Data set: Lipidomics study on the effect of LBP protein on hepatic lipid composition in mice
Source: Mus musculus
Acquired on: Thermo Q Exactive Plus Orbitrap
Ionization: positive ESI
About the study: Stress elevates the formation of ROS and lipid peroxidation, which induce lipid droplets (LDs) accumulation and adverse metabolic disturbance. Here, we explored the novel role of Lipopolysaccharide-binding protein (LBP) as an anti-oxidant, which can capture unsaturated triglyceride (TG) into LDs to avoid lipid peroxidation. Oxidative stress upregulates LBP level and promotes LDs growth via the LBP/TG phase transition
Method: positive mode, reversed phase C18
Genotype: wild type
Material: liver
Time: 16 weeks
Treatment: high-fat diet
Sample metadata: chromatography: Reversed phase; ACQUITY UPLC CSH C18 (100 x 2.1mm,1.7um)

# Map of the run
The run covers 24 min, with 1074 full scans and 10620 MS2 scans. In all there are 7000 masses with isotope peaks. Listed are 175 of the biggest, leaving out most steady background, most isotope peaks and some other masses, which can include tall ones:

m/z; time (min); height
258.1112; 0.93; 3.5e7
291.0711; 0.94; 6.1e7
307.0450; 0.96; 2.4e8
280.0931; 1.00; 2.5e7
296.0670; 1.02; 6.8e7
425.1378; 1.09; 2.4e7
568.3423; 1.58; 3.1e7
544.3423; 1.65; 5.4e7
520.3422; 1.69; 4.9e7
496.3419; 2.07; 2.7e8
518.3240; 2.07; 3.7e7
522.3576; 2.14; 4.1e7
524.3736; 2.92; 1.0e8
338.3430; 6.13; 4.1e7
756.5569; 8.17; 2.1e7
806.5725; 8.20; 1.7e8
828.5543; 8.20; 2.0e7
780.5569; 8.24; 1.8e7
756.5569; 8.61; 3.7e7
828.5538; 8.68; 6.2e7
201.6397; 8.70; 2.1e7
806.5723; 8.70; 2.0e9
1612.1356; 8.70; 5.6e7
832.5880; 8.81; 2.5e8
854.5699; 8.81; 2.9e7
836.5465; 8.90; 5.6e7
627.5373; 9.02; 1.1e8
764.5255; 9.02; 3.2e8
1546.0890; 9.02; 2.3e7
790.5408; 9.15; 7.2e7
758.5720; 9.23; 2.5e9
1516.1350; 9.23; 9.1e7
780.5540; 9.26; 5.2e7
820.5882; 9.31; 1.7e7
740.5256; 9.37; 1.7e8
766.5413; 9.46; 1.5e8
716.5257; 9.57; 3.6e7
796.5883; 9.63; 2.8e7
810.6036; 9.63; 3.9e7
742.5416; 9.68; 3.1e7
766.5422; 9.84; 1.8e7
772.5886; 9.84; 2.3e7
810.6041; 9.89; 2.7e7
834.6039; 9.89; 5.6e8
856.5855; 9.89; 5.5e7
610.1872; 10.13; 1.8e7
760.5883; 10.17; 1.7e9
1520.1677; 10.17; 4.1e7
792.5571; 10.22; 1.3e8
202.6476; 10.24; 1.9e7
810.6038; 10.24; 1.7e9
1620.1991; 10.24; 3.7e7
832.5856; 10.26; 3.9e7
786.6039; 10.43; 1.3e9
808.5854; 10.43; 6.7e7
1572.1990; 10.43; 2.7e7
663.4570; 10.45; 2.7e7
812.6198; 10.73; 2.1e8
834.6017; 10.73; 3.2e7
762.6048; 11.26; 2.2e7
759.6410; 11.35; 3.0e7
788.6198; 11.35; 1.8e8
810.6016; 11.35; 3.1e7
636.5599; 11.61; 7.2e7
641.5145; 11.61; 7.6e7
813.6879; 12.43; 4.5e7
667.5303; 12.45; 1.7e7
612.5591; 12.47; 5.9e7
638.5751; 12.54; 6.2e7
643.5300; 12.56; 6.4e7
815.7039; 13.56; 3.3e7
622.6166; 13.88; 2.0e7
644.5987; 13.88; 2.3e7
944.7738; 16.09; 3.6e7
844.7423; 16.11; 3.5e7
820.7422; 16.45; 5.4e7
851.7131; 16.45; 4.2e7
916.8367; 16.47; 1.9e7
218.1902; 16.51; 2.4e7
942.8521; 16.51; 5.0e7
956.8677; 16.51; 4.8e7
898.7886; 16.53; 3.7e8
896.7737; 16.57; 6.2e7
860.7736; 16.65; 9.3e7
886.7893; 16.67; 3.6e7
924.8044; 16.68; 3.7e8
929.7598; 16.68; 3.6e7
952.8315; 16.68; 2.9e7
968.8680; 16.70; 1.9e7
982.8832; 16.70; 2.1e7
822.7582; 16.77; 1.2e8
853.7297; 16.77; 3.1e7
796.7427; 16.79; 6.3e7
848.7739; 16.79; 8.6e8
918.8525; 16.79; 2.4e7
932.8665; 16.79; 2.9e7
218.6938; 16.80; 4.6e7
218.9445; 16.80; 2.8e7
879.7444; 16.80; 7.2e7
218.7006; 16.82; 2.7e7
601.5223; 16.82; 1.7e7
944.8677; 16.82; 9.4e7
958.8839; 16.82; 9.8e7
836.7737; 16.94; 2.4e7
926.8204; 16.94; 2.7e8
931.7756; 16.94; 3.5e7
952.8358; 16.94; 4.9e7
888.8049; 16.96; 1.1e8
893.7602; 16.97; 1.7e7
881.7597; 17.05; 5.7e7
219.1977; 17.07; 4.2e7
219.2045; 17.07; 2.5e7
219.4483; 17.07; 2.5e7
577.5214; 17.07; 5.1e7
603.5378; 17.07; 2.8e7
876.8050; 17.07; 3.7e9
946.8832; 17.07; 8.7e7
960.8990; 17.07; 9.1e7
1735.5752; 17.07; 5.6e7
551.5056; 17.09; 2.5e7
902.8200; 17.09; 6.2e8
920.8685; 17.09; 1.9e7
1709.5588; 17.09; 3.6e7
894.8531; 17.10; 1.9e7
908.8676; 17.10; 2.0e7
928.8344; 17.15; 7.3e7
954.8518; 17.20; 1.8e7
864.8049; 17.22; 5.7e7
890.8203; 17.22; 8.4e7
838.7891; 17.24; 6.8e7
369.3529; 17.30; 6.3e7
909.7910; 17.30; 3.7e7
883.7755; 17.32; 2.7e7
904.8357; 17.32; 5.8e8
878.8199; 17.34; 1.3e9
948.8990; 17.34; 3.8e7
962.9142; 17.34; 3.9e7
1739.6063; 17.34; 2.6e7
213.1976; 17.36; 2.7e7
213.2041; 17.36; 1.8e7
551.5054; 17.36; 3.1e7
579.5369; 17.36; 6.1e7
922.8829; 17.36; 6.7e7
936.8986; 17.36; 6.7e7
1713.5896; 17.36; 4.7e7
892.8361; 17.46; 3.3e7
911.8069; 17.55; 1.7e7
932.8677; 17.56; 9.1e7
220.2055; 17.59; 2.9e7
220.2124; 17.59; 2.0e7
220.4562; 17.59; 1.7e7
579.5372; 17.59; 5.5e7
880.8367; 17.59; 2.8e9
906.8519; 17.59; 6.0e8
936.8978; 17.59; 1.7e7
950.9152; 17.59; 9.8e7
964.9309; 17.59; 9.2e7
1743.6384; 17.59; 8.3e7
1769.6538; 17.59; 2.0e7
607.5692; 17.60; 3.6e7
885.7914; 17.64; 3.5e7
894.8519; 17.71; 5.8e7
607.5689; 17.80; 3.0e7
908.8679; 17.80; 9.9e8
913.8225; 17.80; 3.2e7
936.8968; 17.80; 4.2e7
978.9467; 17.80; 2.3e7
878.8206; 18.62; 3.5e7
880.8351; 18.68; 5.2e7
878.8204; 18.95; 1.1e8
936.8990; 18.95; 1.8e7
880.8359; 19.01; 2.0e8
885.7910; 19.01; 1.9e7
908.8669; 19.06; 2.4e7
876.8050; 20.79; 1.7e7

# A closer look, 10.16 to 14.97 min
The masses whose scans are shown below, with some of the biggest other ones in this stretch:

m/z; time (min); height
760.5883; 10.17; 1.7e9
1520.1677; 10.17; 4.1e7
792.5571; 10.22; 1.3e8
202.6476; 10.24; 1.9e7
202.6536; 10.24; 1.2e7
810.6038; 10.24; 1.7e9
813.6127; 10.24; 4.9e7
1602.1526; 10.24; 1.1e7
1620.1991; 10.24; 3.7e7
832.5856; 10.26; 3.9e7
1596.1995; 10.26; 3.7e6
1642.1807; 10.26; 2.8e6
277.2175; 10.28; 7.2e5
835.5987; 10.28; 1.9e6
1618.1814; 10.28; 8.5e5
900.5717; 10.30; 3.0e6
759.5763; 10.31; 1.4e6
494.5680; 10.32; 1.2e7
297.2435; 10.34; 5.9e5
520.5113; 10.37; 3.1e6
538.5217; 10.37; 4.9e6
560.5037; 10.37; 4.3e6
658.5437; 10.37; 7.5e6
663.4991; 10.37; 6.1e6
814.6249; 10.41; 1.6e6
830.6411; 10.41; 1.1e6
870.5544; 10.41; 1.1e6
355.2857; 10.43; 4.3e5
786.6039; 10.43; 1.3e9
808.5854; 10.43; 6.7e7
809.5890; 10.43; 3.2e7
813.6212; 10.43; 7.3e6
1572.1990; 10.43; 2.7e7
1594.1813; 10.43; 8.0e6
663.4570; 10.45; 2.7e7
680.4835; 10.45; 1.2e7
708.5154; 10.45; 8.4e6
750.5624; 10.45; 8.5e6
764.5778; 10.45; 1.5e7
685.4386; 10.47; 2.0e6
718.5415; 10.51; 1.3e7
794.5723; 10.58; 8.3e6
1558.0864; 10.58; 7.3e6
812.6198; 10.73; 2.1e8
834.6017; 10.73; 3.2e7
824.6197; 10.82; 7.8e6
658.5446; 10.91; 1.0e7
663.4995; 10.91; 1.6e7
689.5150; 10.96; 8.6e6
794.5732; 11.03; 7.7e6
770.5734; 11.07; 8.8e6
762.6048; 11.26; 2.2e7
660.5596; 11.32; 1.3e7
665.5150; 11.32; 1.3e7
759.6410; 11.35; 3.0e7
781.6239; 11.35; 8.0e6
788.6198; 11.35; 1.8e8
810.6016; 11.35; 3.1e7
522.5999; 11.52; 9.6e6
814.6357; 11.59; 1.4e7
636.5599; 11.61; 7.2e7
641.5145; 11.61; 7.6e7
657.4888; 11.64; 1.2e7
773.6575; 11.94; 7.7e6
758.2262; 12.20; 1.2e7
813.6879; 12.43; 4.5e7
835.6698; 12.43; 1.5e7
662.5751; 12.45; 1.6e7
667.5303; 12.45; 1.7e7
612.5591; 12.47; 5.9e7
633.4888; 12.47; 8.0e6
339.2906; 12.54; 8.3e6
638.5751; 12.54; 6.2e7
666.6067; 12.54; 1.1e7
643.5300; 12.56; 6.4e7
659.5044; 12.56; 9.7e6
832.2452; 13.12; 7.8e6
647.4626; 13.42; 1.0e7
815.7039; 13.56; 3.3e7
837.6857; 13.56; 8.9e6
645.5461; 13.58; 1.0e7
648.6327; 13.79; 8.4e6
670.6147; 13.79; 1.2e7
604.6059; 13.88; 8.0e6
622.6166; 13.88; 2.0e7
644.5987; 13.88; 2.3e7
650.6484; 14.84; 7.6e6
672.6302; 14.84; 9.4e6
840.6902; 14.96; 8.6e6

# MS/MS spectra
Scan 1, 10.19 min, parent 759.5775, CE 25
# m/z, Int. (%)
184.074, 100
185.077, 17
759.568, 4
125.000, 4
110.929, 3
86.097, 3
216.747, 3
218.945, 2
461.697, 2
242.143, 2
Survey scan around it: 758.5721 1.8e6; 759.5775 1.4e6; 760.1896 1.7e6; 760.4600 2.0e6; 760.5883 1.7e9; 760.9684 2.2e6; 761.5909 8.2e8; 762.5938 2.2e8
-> Likely the lipid PC 34:2 (C42H80NO8P, [M+H]+). What was isolated is the M+1 isotope of that ion. (p = 0.88)

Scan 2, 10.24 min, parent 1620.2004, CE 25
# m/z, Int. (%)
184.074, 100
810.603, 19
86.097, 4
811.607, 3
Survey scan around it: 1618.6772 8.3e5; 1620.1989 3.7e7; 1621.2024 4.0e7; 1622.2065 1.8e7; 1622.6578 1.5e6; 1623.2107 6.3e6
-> Likely the lipid PC 38:4 (C46H84NO8P, [2M+H]+). Another ion of the same compound would help confirm this. (p = 0.86).
Fragment ions: m/z 86.097 C5H12N+; m/z 184.074 C5H15NO4P+

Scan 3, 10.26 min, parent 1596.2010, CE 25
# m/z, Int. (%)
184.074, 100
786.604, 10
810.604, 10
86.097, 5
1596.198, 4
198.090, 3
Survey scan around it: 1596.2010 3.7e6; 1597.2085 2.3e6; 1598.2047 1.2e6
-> Best ion formula, uncertain: C90H169N2O16P2+.
Fragment ions: m/z 86.097 C5H12N+; m/z 184.074 C5H15NO4P+; m/z 1596.198 precursor

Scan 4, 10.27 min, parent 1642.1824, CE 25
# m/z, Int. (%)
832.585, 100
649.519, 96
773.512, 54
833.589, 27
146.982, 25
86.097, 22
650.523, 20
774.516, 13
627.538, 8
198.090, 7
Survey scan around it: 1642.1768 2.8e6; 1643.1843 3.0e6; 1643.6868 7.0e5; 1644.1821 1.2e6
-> Appears at about the same time as scan 2, and the two masses fit one molecule, C46H84NO8P, as [2M+H]+ there and [2M+Na]+ here. That would make the ion C92H168N2NaO16P2+.

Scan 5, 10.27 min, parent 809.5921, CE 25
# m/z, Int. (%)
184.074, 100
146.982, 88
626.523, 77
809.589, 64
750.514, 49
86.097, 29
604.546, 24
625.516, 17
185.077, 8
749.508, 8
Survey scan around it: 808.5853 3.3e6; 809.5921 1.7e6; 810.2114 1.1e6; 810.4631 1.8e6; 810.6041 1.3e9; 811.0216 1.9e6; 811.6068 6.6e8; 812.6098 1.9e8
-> Best ion formula, uncertain: C44H84NNaO8P+. What was isolated is the M+1 isotope of that ion. (p = 0.71)

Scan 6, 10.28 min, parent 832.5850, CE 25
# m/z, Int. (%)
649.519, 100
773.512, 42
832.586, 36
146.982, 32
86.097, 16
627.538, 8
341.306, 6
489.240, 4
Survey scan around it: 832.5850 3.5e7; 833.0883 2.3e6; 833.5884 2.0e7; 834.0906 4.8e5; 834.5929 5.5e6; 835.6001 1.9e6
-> The ion is C46H84NNaO8P+.

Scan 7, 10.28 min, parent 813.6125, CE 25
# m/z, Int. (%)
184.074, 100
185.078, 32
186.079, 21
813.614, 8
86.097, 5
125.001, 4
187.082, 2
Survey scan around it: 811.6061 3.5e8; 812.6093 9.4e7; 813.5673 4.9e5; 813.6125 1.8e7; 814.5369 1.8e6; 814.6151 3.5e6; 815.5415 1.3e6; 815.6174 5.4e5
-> Best ion formula, uncertain: C43H87N2NaO8P+. Another ion of the same compound would help confirm this. (p = 0.72).
Fragment ions: m/z 86.097 C5H12N+; m/z 186.079 C8H12NO4+; m/z 813.614 precursor

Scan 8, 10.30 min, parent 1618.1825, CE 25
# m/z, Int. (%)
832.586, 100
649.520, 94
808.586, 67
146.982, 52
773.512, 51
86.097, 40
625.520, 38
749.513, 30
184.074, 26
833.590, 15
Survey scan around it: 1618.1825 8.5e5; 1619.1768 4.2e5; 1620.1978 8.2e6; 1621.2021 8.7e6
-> Best ion formula, uncertain: C90H168N2NaO16P2+. Another ion of the same compound would help confirm this. Some main peaks are unassigned, so the spectrum may be mixed.

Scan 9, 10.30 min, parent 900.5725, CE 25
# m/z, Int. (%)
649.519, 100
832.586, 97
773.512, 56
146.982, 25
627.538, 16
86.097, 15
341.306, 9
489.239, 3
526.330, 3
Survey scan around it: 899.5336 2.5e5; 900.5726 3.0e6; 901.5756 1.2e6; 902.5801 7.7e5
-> Best ion formula, uncertain: C49H84NNaO10P+. Another ion of the same compound would help confirm this.

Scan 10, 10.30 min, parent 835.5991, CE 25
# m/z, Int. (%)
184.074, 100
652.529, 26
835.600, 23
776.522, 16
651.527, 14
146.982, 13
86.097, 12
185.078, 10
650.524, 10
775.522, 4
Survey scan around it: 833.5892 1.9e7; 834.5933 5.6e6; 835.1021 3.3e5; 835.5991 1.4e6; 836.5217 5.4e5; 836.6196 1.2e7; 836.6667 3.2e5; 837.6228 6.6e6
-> Tentatively the lipid PE 40:5 (C45H80NO8P, [M+CH3CN+H]+). Another ion of the same compound would help confirm this. (p = 0.51).
Fragment ions: m/z 86.097 C5H12N+; m/z 184.074 C5H15NO4P+

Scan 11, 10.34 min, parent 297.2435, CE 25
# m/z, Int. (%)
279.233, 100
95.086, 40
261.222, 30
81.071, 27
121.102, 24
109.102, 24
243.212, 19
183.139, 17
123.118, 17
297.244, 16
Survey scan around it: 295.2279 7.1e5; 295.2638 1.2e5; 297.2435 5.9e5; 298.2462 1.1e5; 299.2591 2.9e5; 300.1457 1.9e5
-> The ion is C18H33O3+. (p = 1.00).
Fragment ions: m/z 81.071 C6H9+; m/z 95.086 C7H11+; m/z 109.102 C8H13+; m/z 121.102 C9H13+; m/z 123.118 C9H15+; m/z 183.139 C11H19O2+; m/z 243.212 C18H27+ (3 H2O lost); m/z 297.244 precursor

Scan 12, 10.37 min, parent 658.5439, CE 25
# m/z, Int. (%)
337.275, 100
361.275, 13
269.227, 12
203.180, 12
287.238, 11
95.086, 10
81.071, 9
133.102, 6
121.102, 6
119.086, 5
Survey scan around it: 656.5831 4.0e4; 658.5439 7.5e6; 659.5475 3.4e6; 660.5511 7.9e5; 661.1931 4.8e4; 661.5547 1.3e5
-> [M+NH4]+ of DG 18:2_20:4, C41H68O5 (rule-based lipid annotation). Double-bond positions are not determined.
Fragment ions: m/z 81.071 C6H9+; m/z 95.086 C7H11+; m/z 119.086 C9H11+; m/z 121.102 C9H13+; m/z 133.102 C10H13+; m/z 203.180 C15H23+

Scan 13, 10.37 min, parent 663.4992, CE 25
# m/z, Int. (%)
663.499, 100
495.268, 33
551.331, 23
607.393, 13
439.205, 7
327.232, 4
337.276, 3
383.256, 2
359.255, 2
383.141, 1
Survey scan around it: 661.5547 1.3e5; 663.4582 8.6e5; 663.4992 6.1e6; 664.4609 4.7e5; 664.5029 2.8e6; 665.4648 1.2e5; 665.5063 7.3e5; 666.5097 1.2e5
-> Appears at about the same time as scan 12, and the two masses fit one molecule, C41H68O5, as [M+NH4]+ there and [M+Na]+ here. The ion is then C41H68NaO5+.

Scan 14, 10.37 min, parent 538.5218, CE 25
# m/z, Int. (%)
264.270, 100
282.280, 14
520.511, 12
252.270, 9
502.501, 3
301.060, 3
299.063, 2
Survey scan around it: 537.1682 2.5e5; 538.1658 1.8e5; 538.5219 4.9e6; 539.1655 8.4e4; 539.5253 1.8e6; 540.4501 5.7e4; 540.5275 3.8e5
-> Fragments are those of a ceramide. Mass fits Cer 18:1;O2/16:0, C34H67NO3, as [M+H]+. Double-bond positions are not determined.

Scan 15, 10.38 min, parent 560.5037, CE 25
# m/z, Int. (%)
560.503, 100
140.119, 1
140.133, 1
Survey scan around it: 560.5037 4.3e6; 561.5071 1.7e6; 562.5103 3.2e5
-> Elutes with scan 14, and the two masses fit one molecule, C34H67NO3, as [M+H]+ there and [M+Na]+ here. So this ion is probably C34H67NNaO3+.

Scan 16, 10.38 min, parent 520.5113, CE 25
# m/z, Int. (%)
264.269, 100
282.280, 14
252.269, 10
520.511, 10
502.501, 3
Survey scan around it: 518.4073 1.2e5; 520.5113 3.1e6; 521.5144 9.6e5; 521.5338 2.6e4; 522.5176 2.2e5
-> Appears at about the same time as scan 14, and the two masses fit one molecule, C34H67NO3, as [M+H]+ there and [M+H-H2O]+ here. That would make the ion C34H66NO2+.

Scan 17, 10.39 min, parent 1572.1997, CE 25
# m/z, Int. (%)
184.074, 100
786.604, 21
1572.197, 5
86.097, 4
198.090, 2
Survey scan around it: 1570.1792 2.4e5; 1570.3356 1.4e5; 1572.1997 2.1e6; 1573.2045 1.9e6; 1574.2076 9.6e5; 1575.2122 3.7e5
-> [2M+H]+ of PC 36:2, C44H84NO8P. Another ion of the same compound would help confirm this. (p = 0.90).
Fragment ions: m/z 86.097 C5H12N+; m/z 184.074 C5H15NO4P+; m/z 1572.197 precursor

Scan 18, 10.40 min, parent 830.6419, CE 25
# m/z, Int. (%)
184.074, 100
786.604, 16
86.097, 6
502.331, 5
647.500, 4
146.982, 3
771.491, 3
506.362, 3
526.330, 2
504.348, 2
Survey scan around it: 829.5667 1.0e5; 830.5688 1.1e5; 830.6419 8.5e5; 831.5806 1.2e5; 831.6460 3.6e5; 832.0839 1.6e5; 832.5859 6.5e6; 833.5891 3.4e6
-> Best ion formula, uncertain: C50H89NO6P+. Another ion of the same compound would help confirm this. (p = 0.69).
Fragment ions: m/z 86.097 C5H12N+; m/z 184.074 C5H15NO4P+

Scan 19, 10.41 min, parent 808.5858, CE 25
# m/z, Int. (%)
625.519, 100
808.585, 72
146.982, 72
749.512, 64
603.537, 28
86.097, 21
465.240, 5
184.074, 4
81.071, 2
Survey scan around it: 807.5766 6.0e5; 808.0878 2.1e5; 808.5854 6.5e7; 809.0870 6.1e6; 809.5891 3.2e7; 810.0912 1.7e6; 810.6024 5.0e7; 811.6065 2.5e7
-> Comes out with scan 17, and the two masses fit one molecule, C44H84NO8P, as [2M+H]+ there and [M+Na]+ here. That would make the ion C44H84NNaO8P+.

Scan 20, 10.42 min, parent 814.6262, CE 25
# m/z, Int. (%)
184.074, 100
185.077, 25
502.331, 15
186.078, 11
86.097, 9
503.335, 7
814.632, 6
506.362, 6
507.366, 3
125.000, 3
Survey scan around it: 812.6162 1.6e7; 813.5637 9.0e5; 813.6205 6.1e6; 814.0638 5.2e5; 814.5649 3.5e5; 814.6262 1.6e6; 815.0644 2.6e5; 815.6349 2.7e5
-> Likely the lipid PC 38:3 (C46H86NO8P, [M+H]+). What was isolated is the M+2 isotope of that ion. (p = 0.79)

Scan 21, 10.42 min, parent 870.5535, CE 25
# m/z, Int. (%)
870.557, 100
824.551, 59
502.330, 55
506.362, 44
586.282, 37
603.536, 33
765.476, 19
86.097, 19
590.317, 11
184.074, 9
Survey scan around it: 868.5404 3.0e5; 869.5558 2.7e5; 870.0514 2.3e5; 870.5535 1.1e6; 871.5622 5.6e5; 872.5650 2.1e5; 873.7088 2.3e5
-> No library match. No formula scored well. Losses from the precursor: CH2O2 to 824.551. Low-mass fragments fit 86.097 C5H12N+.

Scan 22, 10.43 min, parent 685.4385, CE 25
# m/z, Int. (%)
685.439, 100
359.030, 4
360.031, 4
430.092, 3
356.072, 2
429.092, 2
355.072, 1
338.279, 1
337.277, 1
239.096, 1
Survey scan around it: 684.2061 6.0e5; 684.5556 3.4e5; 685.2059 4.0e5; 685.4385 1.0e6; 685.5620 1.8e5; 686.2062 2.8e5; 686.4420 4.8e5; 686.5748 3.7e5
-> The ion is C42H63NaO4P+. Another ion of the same compound would help confirm this.

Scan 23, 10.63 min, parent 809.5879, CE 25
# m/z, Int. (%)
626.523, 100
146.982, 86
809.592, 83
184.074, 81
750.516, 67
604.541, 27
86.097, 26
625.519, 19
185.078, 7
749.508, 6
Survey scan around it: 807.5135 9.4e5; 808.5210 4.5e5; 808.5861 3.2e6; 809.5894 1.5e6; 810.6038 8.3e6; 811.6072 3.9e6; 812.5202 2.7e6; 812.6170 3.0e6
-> Tentatively the lipid PC 36:2 (C44H84NO8P, [M+Na]+). What was isolated is the M+1 isotope of that ion. (p = 0.67)

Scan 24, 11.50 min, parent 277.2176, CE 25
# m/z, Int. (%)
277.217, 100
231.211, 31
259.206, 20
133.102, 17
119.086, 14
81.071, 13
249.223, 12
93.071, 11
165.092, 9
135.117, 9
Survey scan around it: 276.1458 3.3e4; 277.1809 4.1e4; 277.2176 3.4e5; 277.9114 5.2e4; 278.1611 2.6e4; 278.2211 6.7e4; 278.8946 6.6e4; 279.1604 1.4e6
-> The ion is C18H29O2+. (p = 1.00).
Fragment ions: m/z 81.071 C6H9+; m/z 93.071 C7H9+; m/z 119.086 C9H11+; m/z 133.102 C10H13+; m/z 135.117 C10H15+; m/z 165.092 C10H13O2+; m/z 249.223 C17H29O+ (CO lost); m/z 277.217 precursor

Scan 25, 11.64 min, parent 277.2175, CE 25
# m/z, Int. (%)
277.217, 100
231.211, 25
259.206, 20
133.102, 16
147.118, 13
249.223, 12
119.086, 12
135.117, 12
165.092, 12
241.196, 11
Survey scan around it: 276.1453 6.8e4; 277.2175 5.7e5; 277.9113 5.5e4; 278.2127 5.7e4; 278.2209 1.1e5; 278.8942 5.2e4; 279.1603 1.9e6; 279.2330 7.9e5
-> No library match. No formula scored well. Losses from the precursor: CO to 249.223. Low-mass fragments fit 147.118 C11H15+, 135.117 C10H15+, 133.102 C10H13+, 119.086 C9H11+.

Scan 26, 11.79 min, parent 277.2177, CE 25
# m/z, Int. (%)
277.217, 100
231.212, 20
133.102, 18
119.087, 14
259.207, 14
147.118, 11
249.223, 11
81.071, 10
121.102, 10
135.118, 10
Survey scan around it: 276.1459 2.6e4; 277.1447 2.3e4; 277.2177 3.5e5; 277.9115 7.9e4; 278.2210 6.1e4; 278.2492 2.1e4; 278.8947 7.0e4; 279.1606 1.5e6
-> The ion is C18H29O2+. (p = 1.00).
Fragment ions: m/z 81.071 C6H9+; m/z 119.087 C9H11+; m/z 121.102 C9H13+; m/z 133.102 C10H13+; m/z 135.118 C10H15+; m/z 147.118 C11H15+; m/z 249.223 C17H29O+ (CO lost); m/z 259.207 C18H27O+ (H2O lost); m/z 277.217 precursor

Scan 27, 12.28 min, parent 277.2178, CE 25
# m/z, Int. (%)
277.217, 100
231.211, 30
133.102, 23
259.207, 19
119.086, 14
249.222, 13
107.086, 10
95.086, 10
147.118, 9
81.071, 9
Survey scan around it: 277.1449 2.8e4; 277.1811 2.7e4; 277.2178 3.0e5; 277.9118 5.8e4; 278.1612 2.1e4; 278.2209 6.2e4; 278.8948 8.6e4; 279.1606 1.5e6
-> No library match. No formula scored well. Losses from the precursor: H2O to 259.207. Low-mass fragments fit 147.118 C11H15+, 133.102 C10H13+, 119.086 C9H11+, 107.086 C8H11+, 95.086 C7H11+, 81.071 C6H9+.

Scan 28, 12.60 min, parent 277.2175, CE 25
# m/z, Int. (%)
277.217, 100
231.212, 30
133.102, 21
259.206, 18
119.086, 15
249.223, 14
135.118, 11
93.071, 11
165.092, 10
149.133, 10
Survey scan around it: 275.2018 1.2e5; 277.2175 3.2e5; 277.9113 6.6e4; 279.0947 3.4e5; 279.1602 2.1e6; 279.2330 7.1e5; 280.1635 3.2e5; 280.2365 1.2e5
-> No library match. No formula scored well. Losses from the precursor: CO to 249.223, CH2O2 to 231.212. Low-mass fragments fit 149.133 C11H17+, 135.118 C10H15+, 119.086 C9H11+, 93.071 C7H9+.

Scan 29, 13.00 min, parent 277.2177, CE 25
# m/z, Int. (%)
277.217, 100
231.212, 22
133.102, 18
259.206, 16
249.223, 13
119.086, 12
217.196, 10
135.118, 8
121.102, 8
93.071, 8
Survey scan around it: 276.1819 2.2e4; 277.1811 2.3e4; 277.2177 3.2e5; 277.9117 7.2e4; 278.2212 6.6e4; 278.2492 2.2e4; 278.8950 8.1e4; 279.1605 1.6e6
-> The ion is C18H29O2+. (p = 1.00).
Fragment ions: m/z 93.071 C7H9+; m/z 119.086 C9H11+; m/z 121.102 C9H13+; m/z 133.102 C10H13+; m/z 135.118 C10H15+; m/z 217.196 C16H25+ (C2H4O2 lost); m/z 231.212 C17H27+ (CH2O2 lost); m/z 249.223 C17H29O+ (CO lost); m/z 277.217 precursor

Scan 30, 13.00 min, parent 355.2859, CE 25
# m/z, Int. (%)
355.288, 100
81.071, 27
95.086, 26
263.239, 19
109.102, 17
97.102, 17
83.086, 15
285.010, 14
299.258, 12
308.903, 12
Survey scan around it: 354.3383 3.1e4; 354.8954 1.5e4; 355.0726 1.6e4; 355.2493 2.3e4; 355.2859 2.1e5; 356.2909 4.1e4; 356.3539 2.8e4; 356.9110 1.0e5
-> The ion is C21H39O4+. (p = 0.98).
Fragment ions: m/z 81.071 C6H9+; m/z 83.086 C6H11+; m/z 95.086 C7H11+; m/z 97.102 C7H13+; m/z 109.102 C8H13+; m/z 263.239 C18H31O+ (C3H8O3 lost); m/z 355.288 precursor

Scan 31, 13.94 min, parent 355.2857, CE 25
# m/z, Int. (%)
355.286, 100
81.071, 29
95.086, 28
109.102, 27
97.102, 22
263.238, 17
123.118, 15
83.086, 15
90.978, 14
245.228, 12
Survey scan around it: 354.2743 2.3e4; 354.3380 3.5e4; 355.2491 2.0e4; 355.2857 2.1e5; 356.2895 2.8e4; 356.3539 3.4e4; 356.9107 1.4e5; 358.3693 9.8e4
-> The ion is C21H39O4+. (p = 0.99).
Fragment ions: m/z 81.071 C6H9+; m/z 83.086 C6H11+; m/z 95.086 C7H11+; m/z 97.102 C7H13+; m/z 109.102 C8H13+; m/z 123.118 C9H15+; m/z 245.228 C18H29+; m/z 263.238 C18H31O+ (C3H8O3 lost); m/z 355.286 precursor

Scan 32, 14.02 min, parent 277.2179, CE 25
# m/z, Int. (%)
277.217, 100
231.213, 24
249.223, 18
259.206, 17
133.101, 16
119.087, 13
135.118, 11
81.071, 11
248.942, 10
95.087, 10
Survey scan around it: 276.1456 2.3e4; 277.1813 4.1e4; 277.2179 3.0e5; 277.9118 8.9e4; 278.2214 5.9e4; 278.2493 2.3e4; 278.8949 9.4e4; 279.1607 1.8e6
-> The ion is C18H29O2+. (p = 1.00).
Fragment ions: m/z 81.071 C6H9+; m/z 95.087 C7H11+; m/z 119.087 C9H11+; m/z 133.101 C10H13+; m/z 135.118 C10H15+; m/z 231.213 C17H27+ (CH2O2 lost); m/z 249.223 C17H29O+ (CO lost); m/z 277.217 precursor

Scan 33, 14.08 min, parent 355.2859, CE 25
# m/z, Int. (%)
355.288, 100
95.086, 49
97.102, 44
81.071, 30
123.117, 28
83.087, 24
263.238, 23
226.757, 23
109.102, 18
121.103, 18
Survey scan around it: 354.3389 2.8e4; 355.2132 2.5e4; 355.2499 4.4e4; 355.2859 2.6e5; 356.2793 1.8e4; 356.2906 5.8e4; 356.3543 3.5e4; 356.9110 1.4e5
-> The ion is C21H39O4+. (p = 0.99).
Fragment ions: m/z 81.071 C6H9+; m/z 83.087 C6H11+; m/z 95.086 C7H11+; m/z 97.102 C7H13+; m/z 109.102 C8H13+; m/z 121.103 C9H13+; m/z 123.117 C9H15+; m/z 355.288 precursor

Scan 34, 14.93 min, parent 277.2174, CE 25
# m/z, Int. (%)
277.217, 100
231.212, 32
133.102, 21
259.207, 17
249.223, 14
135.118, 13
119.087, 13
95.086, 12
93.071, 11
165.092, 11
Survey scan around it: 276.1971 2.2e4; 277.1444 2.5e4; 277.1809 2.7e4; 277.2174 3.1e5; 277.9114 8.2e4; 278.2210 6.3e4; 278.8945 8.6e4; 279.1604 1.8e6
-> The ion is C18H29O2+. (p = 1.00).
Fragment ions: m/z 93.071 C7H9+; m/z 95.086 C7H11+; m/z 119.087 C9H11+; m/z 133.102 C10H13+; m/z 135.118 C10H15+; m/z 165.092 C10H13O2+; m/z 249.223 C17H29O+ (CO lost); m/z 259.207 C18H27O+ (H2O lost); m/z 277.217 precursor

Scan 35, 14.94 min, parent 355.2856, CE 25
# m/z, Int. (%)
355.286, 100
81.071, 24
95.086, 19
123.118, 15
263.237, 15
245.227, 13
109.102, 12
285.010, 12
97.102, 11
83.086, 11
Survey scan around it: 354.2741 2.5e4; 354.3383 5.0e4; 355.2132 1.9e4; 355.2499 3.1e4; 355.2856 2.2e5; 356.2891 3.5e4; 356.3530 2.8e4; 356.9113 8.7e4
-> Best ion formula, uncertain: C21H39O4+. (p = 0.89).
Fragment ions: m/z 81.071 C6H9+; m/z 83.086 C6H11+; m/z 95.086 C7H11+; m/z 97.102 C7H13+; m/z 109.102 C8H13+; m/z 123.118 C9H15+; m/z 245.227 C18H29+; m/z 355.286 precursor

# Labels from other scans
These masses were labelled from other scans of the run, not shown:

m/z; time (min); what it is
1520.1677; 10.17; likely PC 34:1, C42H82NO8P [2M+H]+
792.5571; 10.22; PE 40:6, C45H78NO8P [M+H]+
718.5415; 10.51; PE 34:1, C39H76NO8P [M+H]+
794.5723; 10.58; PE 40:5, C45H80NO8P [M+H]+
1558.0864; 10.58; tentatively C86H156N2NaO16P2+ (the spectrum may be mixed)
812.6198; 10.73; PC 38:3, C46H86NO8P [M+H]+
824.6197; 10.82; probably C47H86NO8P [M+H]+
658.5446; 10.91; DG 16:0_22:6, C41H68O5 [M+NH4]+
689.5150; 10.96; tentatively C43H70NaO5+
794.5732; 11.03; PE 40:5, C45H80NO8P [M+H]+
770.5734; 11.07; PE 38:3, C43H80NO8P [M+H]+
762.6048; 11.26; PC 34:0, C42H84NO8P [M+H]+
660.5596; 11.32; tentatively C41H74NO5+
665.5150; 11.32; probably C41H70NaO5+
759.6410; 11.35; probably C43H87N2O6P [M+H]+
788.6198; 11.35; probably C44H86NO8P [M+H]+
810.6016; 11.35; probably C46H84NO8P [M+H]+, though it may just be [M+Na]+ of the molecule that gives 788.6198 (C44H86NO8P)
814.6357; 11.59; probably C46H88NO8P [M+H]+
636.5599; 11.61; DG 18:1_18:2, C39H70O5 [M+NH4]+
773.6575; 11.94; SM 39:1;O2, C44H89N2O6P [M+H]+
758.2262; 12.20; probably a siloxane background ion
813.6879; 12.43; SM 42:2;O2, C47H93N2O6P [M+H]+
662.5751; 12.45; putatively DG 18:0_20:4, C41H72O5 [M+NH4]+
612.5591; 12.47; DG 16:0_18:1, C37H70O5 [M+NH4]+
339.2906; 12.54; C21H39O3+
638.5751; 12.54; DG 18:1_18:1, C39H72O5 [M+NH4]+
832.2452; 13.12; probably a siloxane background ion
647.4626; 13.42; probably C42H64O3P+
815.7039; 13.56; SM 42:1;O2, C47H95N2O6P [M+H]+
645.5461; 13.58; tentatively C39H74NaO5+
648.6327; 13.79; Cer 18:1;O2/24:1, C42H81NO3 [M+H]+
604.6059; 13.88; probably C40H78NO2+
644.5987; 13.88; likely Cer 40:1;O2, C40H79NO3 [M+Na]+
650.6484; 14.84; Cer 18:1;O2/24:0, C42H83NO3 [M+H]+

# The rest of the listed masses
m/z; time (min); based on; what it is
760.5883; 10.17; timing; probably [M+H]+ of the molecule that gives 1520.1677 (likely PC 34:1)
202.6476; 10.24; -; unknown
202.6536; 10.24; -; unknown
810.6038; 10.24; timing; probably [M+H]+ of the molecule that gives 1620.1991 (likely PC 38:4)
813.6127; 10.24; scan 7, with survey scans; probably an isotope peak of 810.6038, and not the ion that its scan alone suggests
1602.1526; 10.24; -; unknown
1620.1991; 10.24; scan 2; likely PC 38:4, C46H84NO8P [2M+H]+
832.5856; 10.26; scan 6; probably C46H84NNaO8P+
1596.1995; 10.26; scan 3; tentatively C90H169N2O16P2+
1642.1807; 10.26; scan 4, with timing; probably [2M+Na]+ of the molecule that gives 1620.1991 (likely PC 38:4)
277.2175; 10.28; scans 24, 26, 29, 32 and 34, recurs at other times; C18H29O2+ (perhaps background, or a peak's tail)
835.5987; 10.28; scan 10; tentatively PE 40:5, C45H80NO8P [M+CH3CN+H]+
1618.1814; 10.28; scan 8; tentatively C90H168N2NaO16P2+ (the spectrum may be mixed)
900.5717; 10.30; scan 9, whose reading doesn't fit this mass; unknown
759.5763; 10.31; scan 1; perhaps an isotope peak of C42H81NO8P+
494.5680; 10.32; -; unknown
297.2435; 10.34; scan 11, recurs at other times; C18H33O3+ (perhaps background, or a peak's tail)
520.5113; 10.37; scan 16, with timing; probably [M+H-H2O]+ of the molecule that gives 538.5217 (Cer 18:1;O2/16:0)
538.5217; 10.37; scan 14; Cer 18:1;O2/16:0, C34H67NO3 [M+H]+
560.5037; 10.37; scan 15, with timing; probably [M+Na]+ of the molecule that gives 538.5217 (Cer 18:1;O2/16:0)
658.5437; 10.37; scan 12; DG 18:2_20:4, C41H68O5 [M+NH4]+
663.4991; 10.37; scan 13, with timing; probably [M+Na]+ of the molecule that gives 658.5437 (DG 18:2_20:4)
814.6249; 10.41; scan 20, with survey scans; probably an isotope peak of 813.6212
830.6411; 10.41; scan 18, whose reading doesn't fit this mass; unknown
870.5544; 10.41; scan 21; unknown
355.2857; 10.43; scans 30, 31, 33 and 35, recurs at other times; C21H39O4+ (perhaps background, or a peak's tail)
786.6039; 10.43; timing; probably [M+H]+ of the molecule that gives 1572.1990 (likely PC 36:2)
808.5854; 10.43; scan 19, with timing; probably [M+Na]+ of the molecule that gives 1572.1990 (likely PC 36:2)
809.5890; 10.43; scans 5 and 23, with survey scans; probably an isotope peak of 808.5854
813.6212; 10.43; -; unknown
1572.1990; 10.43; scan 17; likely PC 36:2, C44H84NO8P [2M+H]+
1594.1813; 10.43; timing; probably [2M+Na]+ of the molecule that gives 1572.1990 (likely PC 36:2)
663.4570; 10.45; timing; probably [M+H]+ of the molecule that gives 685.4386 (C42H63O4P)
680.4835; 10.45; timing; probably [M+NH4]+ of the molecule that gives 685.4386 (C42H63O4P)
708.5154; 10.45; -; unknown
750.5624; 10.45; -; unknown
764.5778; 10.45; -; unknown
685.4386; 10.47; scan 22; probably C42H63NaO4P+, which with 663.4570 and 680.4835 fits [M+Na]+ of C42H63O4P
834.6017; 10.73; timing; probably [M+Na]+ of the molecule that gives 812.6198 (PC 38:3)
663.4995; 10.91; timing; probably [M+Na]+ of the molecule that gives 658.5446 (DG 16:0_22:6)
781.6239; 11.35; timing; probably [M+Na]+ of the molecule that gives 759.6410 (C43H87N2O6P)
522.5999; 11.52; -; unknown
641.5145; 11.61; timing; probably [M+Na]+ of the molecule that gives 636.5599 (DG 18:1_18:2)
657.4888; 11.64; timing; probably [M+K]+ of the molecule that gives 636.5599 (DG 18:1_18:2)
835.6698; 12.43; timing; probably [M+Na]+ of the molecule that gives 813.6879 (SM 42:2;O2)
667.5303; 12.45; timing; probably [M+Na]+ of the molecule that gives 662.5751 (putatively DG 18:0_20:4)
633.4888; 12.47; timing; probably [M+K]+ of the molecule that gives 612.5591 (DG 16:0_18:1)
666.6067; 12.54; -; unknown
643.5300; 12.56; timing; probably [M+Na]+ of the molecule that gives 638.5751 (DG 18:1_18:1)
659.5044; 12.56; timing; probably [M+K]+ of the molecule that gives 638.5751 (DG 18:1_18:1)
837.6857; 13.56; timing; probably [M+Na]+ of the molecule that gives 815.7039 (SM 42:1;O2)
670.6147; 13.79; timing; probably [M+Na]+ of the molecule that gives 648.6327 (Cer 18:1;O2/24:1)
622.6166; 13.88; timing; probably [M+H]+ of the molecule that gives 644.5987 (likely Cer 40:1;O2)
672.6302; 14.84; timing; probably [M+Na]+ of the molecule that gives 650.6484 (Cer 18:1;O2/24:0)
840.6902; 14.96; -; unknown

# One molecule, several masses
- At 10.17 min, 2 masses probably come from one molecule, likely PC 34:1 (C42H82NO8P): 1520.1677 [2M+H]+ and 760.5883 [M+H]+.
- At 10.24 min, 3 masses probably come from one molecule, likely PC 38:4 (C46H84NO8P): 1620.1991 [2M+H]+, 810.6038 [M+H]+ and 1642.1807 [2M+Na]+.
- At 10.37 min, 2 masses probably come from one molecule, DG 18:2_20:4 (C41H68O5): 658.5437 [M+NH4]+ and 663.4991 [M+Na]+.
- At 10.37 min, 3 masses probably come from one molecule, Cer 18:1;O2/16:0 (C34H67NO3): 538.5217 [M+H]+, 560.5037 [M+Na]+ and 520.5113 [M+H-H2O]+.
- At 10.43 min, 4 masses probably come from one molecule, likely PC 36:2 (C44H84NO8P): 1572.1990 [2M+H]+, 786.6039 [M+H]+, 808.5854 [M+Na]+ and 1594.1813 [2M+Na]+.
- At 10.47 min, 3 masses probably come from one molecule, C42H63O4P: 685.4386 [M+Na]+, 663.4570 [M+H]+ and 680.4835 [M+NH4]+.
- At 10.73 min, 2 masses probably come from one molecule, PC 38:3 (C46H86NO8P): 812.6198 [M+H]+ and 834.6017 [M+Na]+.
- At 10.91 min, 2 masses probably come from one molecule, DG 16:0_22:6 (C41H68O5): 658.5446 [M+NH4]+ and 663.4995 [M+Na]+.
- At 11.35 min, 2 masses probably come from one molecule, C43H87N2O6P: 759.6410 [M+H]+ and 781.6239 [M+Na]+.
- At 11.61 min, 3 masses probably come from one molecule, DG 18:1_18:2 (C39H70O5): 636.5599 [M+NH4]+, 641.5145 [M+Na]+ and 657.4888 [M+K]+.
- At 12.43 min, 2 masses probably come from one molecule, SM 42:2;O2 (C47H93N2O6P): 813.6879 [M+H]+ and 835.6698 [M+Na]+.
- At 12.45 min, 2 masses probably come from one molecule, putatively DG 18:0_20:4 (C41H72O5): 662.5751 [M+NH4]+ and 667.5303 [M+Na]+.
- At 12.47 min, 2 masses probably come from one molecule, DG 16:0_18:1 (C37H70O5): 612.5591 [M+NH4]+ and 633.4888 [M+K]+.
- At 12.54 min, 3 masses probably come from one molecule, DG 18:1_18:1 (C39H72O5): 638.5751 [M+NH4]+, 643.5300 [M+Na]+ and 659.5044 [M+K]+.
- At 13.56 min, 2 masses probably come from one molecule, SM 42:1;O2 (C47H95N2O6P): 815.7039 [M+H]+ and 837.6857 [M+Na]+.
- At 13.79 min, 2 masses probably come from one molecule, Cer 18:1;O2/24:1 (C42H81NO3): 648.6327 [M+H]+ and 670.6147 [M+Na]+.
- At 13.88 min, 2 masses probably come from one molecule, likely Cer 40:1;O2 (C40H79NO3): 644.5987 [M+Na]+ and 622.6166 [M+H]+.
- At 14.84 min, 2 masses probably come from one molecule, Cer 18:1;O2/24:0 (C42H83NO3): 650.6484 [M+H]+ and 672.6302 [M+Na]+.